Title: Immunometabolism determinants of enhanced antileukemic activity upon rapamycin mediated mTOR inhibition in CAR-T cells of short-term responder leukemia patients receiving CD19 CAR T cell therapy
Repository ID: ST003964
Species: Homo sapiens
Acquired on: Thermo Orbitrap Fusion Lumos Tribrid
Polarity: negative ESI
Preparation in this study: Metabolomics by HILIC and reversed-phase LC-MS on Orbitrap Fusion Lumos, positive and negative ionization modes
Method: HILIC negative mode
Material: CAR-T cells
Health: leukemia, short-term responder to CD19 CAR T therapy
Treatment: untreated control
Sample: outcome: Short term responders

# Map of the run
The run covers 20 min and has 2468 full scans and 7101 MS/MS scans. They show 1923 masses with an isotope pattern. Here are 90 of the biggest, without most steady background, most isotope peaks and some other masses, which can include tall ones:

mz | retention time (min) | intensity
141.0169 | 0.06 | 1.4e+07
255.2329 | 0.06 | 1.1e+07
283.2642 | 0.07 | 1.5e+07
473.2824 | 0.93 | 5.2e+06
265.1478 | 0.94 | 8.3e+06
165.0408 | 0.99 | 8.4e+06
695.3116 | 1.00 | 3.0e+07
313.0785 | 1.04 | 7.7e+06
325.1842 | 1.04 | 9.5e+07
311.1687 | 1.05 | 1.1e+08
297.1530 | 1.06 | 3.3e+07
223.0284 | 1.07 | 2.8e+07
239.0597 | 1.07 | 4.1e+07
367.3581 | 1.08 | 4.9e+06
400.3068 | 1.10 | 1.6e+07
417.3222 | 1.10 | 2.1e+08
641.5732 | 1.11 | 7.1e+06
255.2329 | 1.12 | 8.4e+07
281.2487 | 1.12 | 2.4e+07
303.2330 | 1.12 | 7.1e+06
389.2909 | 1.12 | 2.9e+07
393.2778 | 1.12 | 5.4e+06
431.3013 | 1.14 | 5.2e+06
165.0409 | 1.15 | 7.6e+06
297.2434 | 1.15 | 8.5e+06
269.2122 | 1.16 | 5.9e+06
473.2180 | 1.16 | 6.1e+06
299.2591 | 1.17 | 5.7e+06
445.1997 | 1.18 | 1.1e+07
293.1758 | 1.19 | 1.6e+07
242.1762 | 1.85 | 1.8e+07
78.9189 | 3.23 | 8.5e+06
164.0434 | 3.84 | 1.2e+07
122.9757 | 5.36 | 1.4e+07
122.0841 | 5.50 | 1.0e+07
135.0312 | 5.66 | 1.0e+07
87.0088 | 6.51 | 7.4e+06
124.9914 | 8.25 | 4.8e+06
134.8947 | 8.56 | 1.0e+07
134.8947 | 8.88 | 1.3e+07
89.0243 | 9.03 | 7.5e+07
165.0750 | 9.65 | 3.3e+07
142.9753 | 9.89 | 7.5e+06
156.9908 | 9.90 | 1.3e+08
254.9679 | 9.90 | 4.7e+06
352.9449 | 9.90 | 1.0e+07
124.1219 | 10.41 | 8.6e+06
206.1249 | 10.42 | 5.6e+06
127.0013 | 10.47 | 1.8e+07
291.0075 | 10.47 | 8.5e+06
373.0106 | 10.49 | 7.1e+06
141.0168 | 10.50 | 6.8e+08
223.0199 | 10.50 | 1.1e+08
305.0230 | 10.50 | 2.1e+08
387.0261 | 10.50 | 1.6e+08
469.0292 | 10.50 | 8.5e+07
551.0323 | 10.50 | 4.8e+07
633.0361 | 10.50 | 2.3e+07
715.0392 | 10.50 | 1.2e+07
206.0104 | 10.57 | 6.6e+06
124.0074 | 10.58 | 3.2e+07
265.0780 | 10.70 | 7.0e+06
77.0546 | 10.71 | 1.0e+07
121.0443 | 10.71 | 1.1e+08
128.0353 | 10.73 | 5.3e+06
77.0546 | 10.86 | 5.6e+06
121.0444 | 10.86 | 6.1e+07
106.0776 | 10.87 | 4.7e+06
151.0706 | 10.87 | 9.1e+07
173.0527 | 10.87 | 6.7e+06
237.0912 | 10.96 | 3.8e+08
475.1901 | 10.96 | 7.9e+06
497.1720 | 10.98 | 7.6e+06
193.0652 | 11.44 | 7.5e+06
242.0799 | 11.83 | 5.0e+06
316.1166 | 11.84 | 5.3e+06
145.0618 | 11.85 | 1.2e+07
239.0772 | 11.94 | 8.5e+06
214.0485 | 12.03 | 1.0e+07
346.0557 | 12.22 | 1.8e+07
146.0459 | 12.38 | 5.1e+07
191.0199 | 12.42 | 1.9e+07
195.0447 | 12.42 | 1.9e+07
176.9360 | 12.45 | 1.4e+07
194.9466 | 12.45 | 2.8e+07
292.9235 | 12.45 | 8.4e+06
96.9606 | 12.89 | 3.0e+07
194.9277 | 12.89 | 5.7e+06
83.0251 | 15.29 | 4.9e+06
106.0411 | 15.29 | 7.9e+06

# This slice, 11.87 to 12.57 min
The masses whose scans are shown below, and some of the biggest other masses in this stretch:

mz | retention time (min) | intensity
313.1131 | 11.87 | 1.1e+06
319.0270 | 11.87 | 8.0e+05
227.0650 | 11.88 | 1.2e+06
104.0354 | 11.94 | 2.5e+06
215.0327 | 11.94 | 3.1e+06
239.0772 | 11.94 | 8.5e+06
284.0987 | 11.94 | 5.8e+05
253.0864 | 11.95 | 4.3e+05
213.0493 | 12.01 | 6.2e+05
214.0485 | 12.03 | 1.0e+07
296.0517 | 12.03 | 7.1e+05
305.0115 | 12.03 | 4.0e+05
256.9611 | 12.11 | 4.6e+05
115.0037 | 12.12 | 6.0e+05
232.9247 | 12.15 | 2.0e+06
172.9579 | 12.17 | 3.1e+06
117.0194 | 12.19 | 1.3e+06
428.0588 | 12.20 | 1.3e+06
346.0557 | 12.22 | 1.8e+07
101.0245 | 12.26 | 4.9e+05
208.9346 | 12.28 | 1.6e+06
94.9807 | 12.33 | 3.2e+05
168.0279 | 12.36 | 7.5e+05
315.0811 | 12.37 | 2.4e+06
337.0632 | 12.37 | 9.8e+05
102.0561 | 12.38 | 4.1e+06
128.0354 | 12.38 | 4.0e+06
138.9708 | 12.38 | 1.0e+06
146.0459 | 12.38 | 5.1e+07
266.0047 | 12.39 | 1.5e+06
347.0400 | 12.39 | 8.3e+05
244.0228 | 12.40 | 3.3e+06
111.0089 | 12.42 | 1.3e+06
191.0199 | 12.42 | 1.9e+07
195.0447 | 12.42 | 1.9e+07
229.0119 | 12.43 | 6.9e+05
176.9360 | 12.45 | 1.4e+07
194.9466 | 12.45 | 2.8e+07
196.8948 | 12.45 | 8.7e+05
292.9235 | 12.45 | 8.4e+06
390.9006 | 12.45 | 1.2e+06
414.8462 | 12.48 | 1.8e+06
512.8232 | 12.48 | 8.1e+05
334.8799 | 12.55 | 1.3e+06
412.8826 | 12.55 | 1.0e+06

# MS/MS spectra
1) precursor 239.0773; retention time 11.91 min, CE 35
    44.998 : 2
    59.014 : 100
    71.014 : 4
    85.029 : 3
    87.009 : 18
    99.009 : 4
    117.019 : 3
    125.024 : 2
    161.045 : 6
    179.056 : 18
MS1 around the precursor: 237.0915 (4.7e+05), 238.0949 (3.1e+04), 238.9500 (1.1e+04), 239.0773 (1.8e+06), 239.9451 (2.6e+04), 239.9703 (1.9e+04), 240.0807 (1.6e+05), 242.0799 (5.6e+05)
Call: Likely myo-Inositol, OC1C(O)C(O)C(O)C(O)C1O or a close isomer (C6H12O6, [M+CH3COO]-). Likely class: Organooxygen compounds.
Fragment ions:
m/z 59.014 C2H3O2- loss of C6H12O6
m/z 71.014 C3H3O2- loss of C5H12O6
m/z 87.009 C3H3O3- loss of C5H12O5
m/z 99.009 C4H3O3-
m/z 161.045 C6H9O5- loss of C2H6O3
m/z 179.056 C6H11O6- loss of C2H4O2

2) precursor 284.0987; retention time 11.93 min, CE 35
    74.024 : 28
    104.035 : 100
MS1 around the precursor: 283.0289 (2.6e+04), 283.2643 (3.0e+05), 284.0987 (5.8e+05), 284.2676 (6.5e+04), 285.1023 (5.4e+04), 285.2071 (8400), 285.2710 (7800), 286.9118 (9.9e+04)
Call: Likely formula C9H19NO9 ([M-H]-, ion C9H18NO9-).
Fragment ions:
m/z 74.024 C2H4NO2-
m/z 104.035 C3H6NO3- loss of C6H12O6
Ranked candidates:
16% NC(CO)C(=O)OC(O)C(O)C(O)C(O)C(O)CO as [M-H]- (in silico)
7% NC(CO)C(=O)OCC(O)C(O)C(O)CO as [M+HCOO]-
77% none of these

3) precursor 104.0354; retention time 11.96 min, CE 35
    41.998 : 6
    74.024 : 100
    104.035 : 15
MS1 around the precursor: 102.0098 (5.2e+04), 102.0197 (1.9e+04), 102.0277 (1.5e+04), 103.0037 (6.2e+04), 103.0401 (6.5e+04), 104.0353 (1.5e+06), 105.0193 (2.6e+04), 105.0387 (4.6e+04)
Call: Ion formula C3H6NO3-; adduct and structure open. Likely class: Carboxylic acids and derivatives.
Fragment ions:
m/z 41.998 CNO- loss of C2H6O2
m/z 74.024 C2H4NO2- loss of CH2O
m/z 104.035 C3H6NO3- precursor

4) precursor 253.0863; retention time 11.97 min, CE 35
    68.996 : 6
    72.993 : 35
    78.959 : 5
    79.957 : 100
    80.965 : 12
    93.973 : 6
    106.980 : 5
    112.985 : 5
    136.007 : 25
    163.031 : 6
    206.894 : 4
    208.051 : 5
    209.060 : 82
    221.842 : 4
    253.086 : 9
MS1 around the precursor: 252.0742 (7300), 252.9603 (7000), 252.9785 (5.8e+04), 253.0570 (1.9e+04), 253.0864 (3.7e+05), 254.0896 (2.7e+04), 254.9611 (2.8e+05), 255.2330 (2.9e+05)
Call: Likely formula C8H18N2O5S ([M-H]-, ion C8H17N2O5S-). Likely class: Diazinanes.
Fragment ions:
m/z 72.993 C2HO3- loss of C6H16N2O2S
m/z 80.965 HO3S- loss of C8H16N2O2
m/z 106.980 C2H3O3S- loss of C6H14N2O2
m/z 136.007 C3H6NO3S- loss of C5H11NO2
m/z 209.060 C6H13N2O4S- loss of C2H4O
m/z 253.086 C8H17N2O5S- precursor
Ranked candidates for C8H18N2O5S [M-H]-:
13% O=S(=O)(O)CCN1CC[N+]([O-])(CCO)CC1 (in silico)
87% none of these

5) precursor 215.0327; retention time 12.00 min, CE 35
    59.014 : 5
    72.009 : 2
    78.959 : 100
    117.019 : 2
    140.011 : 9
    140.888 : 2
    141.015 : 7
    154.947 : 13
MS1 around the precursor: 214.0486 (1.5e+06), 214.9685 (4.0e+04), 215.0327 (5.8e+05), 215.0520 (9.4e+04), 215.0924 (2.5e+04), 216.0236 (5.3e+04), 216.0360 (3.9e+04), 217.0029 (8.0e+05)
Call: Appears at about the same time as scan 1, and together they fit one molecule, C6H12O6, as [M+CH3COO]- there and [M+Cl]- here. Without that clue: Likely formula C5H13O7P ([M-H]-, ion C5H12O7P-). Likely class: Organic phosphoric acids and derivatives.
Fragment ions:
m/z 59.014 C2H3O2- loss of C3H9O5P
m/z 78.959 O3P- loss of C5H12O4
Ranked candidates for C5H13O7P [M-H]-:
44% 2-C-Methylerythritol 4-phosphate, CC(O)(CO)C(O)COP(=O)(O)O
10% 2,3-dihydroxypropyl 2-hydroxyethyl hydrogen phosphate, O=P(O)(OCCO)OCC(O)CO
5% [2-hydroxy-3-(2-hydroxyethoxy)propyl] dihydrogen phosphate, O=P(O)(O)OCC(O)COCCO
41% none of these

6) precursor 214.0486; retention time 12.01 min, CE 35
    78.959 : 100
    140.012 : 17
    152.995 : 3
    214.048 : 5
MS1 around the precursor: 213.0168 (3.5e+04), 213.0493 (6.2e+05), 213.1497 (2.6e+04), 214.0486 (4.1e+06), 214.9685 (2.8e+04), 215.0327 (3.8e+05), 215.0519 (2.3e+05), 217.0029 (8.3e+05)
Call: Ion formula C5H13NO6P-; adduct and structure open. Likely class: Glycerophospholipids.
Fragment ions:
m/z 78.959 O3P- loss of C5H13NO3
m/z 140.012 C2H7NO4P- loss of C3H6O2
m/z 214.048 C5H13NO6P- precursor

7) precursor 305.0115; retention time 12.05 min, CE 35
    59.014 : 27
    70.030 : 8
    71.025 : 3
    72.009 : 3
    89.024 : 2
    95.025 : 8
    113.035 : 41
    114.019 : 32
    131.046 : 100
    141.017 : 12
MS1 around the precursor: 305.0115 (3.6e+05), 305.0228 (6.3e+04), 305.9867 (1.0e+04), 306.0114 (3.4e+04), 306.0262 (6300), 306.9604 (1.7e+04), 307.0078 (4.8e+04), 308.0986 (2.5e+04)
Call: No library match. Ranked ion formulas (unconfirmed): C8H10N4O5PS- 0.28; C9H10ClN4O4S- 0.10. By mass alone: 95.025 C4H3N2O-, 70.030 C3H4NO-, 59.014 C2H3O2-.

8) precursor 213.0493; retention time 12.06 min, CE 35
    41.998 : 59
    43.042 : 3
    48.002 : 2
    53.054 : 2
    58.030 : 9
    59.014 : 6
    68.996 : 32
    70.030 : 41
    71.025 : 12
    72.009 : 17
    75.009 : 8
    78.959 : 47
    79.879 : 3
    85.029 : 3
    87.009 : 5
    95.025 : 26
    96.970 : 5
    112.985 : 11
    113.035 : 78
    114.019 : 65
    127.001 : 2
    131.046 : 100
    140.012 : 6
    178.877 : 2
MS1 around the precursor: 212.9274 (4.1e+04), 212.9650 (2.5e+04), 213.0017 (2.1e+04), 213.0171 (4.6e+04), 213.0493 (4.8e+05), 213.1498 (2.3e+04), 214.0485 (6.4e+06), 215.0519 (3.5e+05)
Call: [M-H+HCOONa]- of C5H10N2O3; best candidate, uncertain: Glutamine, NC(=O)CCC(N)C(=O)O. Likely class: Carboxylic acids and derivatives. This ion alone may not settle the call.
Fragment ions:
m/z 41.998 CNO- loss of C5H10NNaO4
m/z 58.030 C2H4NO- loss of C4H6NNaO4
m/z 59.014 C2H3O2- loss of C4H7N2NaO3
m/z 68.996 CH2NaO2- loss of C5H8N2O3
m/z 70.030 C3H4NO- loss of C3H6NNaO4
m/z 71.025 C2H3N2O- loss of C4H7NaO4
m/z 72.009 C2H2NO2- loss of C4H8NNaO3
m/z 75.009 C2H3O3- loss of C4H7N2NaO2
m/z 87.009 C3H3O3- loss of C3H7N2NaO2
m/z 95.025 C4H3N2O-
m/z 112.985 C2H2NaO4- loss of C4H8N2O
m/z 113.035 C4H5N2O2- loss of C2H5NaO3
m/z 114.019 C4H4NO3- loss of C2H6NNaO2
m/z 131.046 C4H7N2O3- loss of C2H3NaO2

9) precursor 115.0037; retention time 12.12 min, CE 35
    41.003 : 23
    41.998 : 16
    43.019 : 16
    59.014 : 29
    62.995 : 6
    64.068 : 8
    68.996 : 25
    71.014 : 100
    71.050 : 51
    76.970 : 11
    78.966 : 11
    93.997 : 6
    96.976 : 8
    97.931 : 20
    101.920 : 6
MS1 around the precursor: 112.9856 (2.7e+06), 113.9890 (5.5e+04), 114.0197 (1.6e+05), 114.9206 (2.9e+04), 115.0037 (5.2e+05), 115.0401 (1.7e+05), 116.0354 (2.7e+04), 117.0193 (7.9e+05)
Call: Ion formula C4H3O4-; adduct and structure open.
Fragment ions:
m/z 41.003 C2HO- loss of C2H2O3
m/z 43.019 C2H3O- loss of C2O3
m/z 59.014 C2H3O2- loss of C2O2
m/z 71.014 C3H3O2- loss of CO2

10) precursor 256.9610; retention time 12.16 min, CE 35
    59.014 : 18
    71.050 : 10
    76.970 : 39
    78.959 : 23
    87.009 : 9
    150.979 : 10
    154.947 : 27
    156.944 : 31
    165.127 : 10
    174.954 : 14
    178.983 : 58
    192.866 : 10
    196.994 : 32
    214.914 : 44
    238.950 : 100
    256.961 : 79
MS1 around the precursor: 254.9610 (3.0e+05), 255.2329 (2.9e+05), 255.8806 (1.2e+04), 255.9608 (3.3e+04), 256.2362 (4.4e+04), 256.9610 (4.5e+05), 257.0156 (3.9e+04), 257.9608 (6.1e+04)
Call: Reads as inorganic or metal-containing ion.

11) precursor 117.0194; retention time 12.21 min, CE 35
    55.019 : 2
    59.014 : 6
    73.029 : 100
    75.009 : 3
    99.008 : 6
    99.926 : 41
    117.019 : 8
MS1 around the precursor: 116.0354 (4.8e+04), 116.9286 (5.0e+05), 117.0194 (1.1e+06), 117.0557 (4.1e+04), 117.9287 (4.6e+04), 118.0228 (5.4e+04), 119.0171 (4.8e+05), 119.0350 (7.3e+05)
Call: Ion formula C4H5O4-; adduct and structure open.
Fragment ions:
m/z 59.014 C2H3O2- loss of C2H2O2
m/z 73.029 C3H5O2- loss of CO2
m/z 99.008 C4H3O3- loss of H2O
m/z 117.019 C4H5O4- precursor

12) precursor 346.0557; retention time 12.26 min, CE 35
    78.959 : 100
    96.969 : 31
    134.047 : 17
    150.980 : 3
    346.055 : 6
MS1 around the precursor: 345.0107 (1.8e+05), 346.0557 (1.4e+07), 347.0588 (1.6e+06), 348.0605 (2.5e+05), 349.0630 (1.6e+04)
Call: [M-H]- of adenosine 5'-monophosphate (C10H14N5O7P); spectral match. C1(COP(=O)(O)O)OC(n2cnc3c(N)ncnc32)C(O)C1O Ambiguous: 2'-Deoxyguanosine 5'-monophosphate (Nc1nc(=O)c2ncn(C3CC(O)C(COP(=O)(O)O)O3)c2[nH]1) fits too.
Fragment ions:
m/z 78.959 O3P-
m/z 96.969 H2O4P-
m/z 134.047 C5H4N5-
m/z 150.980 C3H4O5P- loss of C7H9N5O2
m/z 346.055 C10H13N5O7P- precursor

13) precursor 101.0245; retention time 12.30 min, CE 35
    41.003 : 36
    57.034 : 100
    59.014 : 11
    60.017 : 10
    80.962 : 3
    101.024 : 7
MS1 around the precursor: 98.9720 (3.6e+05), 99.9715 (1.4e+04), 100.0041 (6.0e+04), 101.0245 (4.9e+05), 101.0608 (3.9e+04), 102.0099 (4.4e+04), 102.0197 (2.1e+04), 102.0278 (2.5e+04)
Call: Ion formula C4H5O3-; adduct and structure open.
Fragment ions:
m/z 41.003 C2HO- loss of C2H4O2
m/z 57.034 C3H5O- loss of CO2
m/z 59.014 C2H3O2- loss of C2H2O
m/z 101.024 C4H5O3- precursor

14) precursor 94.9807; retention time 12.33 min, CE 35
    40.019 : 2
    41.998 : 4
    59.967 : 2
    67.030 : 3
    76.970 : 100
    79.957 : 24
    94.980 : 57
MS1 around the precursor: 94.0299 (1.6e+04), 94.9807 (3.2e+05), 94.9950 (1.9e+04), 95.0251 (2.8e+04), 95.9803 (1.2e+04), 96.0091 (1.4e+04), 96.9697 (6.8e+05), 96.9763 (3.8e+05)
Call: Reads as inorganic or metal-containing ion.

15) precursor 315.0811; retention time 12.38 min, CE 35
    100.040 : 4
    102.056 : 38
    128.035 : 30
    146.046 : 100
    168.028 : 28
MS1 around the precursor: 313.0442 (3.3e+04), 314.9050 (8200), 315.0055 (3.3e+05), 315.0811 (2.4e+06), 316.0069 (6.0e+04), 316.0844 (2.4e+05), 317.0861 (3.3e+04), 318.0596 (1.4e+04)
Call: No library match. No confident formula. By mass alone: 146.046 C5H8NO4-, 128.035 C5H6NO3-, 102.056 C4H8NO2-.

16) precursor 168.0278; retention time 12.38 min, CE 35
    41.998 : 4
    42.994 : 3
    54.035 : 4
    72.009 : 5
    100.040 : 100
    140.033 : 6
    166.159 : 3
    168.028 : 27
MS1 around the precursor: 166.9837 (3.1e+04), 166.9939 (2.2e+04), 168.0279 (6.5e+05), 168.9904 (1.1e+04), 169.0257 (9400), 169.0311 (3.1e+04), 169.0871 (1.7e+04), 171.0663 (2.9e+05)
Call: [M+Na-2H]- of C5H9NO4, probably glutamic acid, NC(CCC(=O)O)C(=O)O. This ion alone may not settle the call.
Fragment ions:
m/z 72.009 C2H2NO2- loss of C3H5NaO2
m/z 100.040 C4H6NO2- loss of CHNaO2
m/z 140.033 C4H7NNaO3- loss of CO
m/z 168.028 C5H7NNaO4- precursor

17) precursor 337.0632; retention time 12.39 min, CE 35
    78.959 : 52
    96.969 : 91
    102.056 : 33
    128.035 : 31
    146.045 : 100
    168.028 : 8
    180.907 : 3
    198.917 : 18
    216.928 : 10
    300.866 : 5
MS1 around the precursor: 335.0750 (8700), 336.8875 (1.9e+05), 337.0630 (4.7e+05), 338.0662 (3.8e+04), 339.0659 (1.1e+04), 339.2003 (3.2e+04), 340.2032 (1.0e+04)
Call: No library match. No confident formula. By mass alone: 146.045 C5H8NO4-, 128.035 C5H6NO3-, 102.056 C4H8NO2-.

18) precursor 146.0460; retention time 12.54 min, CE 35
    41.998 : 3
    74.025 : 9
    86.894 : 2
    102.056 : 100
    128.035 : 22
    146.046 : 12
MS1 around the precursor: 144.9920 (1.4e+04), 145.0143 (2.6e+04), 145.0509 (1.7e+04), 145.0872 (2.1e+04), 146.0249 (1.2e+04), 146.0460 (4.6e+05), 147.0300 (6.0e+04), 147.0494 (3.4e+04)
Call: Appears at about the same time as scan 16, and the two masses fit one molecule, C5H9NO4, as [M+Na-2H]- there and [M-H]- here. Best structure, with high confidence: glutamic acid, NC(CCC(=O)O)C(=O)O (C5H9NO4, [M-H]-).
Fragment ions:
m/z 74.025 C2H4NO2- glycinate
m/z 102.056 C4H8NO2- loss of CO2
m/z 128.035 C5H6NO3- loss of H2O
m/z 146.046 C5H8NO4- precursor
Ranked candidates for C5H9NO4 [M-H]-:
95% glutamic acid, NC(CCC(=O)O)C(=O)O
5% none of these

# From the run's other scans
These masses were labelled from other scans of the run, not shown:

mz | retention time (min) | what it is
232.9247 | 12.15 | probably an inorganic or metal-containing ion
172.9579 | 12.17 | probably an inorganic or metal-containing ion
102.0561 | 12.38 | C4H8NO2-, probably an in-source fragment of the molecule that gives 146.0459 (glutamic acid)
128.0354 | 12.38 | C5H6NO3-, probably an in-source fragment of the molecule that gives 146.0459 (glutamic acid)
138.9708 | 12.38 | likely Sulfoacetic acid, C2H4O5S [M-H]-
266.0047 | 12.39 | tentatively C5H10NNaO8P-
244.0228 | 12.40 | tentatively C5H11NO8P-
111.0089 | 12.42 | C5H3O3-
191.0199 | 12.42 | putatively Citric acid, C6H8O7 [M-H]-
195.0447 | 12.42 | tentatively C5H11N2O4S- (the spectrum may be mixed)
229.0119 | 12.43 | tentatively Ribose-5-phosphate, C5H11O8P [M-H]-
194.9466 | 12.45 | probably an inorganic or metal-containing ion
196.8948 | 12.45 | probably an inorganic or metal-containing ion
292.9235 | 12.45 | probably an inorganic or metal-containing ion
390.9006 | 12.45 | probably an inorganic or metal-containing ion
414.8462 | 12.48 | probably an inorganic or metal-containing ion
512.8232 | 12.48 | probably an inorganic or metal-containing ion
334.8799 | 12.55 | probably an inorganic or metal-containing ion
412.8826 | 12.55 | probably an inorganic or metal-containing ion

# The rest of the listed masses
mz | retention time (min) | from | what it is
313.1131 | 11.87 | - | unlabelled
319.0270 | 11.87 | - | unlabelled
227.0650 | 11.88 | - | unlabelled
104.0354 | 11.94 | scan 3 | C3H6NO3-
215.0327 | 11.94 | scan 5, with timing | probably C5H13O7P [M-H]-, though it may just be [M+Cl]- of the molecule that gives 239.0772 (likely myo-Inositol or an isomer)
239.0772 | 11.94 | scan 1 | likely myo-Inositol or an isomer, C6H12O6 [M+CH3COO]-
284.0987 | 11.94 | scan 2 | probably C9H19NO9 [M-H]-
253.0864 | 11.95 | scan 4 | probably C8H18N2O5S [M-H]-
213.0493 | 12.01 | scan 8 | tentatively Glutamine, C5H10N2O3 [M-H+HCOONa]-
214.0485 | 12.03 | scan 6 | C5H13NO6P-
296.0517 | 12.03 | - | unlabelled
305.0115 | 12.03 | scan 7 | unlabelled
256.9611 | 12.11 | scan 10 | probably an inorganic or metal-containing ion
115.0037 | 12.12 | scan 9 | C4H3O4-
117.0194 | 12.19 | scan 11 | C4H5O4-
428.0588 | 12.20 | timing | probably [M-H+CH3COONa]- of the molecule that gives 346.0557 (putatively adenosine 5'-monophosphate or an isomer)
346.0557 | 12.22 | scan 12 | putatively adenosine 5'-monophosphate or an isomer, C10H14N5O7P [M-H]-
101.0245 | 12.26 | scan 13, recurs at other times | C4H5O3- (perhaps background, or a peak's tail)
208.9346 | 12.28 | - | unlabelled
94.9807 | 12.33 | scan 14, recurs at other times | probably an inorganic or metal-containing ion (perhaps background, or a peak's tail)
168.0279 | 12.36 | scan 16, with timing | probably [M+Na-2H]- of the molecule that gives 146.0459 (glutamic acid)
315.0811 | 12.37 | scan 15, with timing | probably [2M+Na-2H]- of the molecule that gives 146.0459 (glutamic acid)
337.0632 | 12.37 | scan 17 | unlabelled
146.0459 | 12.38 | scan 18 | glutamic acid, C5H9NO4 [M-H]-
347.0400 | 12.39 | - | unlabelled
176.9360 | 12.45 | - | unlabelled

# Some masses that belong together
- At 12.22 min, 2 masses probably come from one molecule, putatively adenosine 5'-monophosphate or an isomer (C10H14N5O7P): 346.0557 [M-H]- and 428.0588 [M-H+CH3COONa]-.
- At 12.38 min, 5 masses probably come from one molecule, glutamic acid (C5H9NO4): 146.0459 [M-H]-, 168.0279 [M+Na-2H]-, 315.0811 [2M+Na-2H]-, 102.0561 fragment and 128.0354 fragment.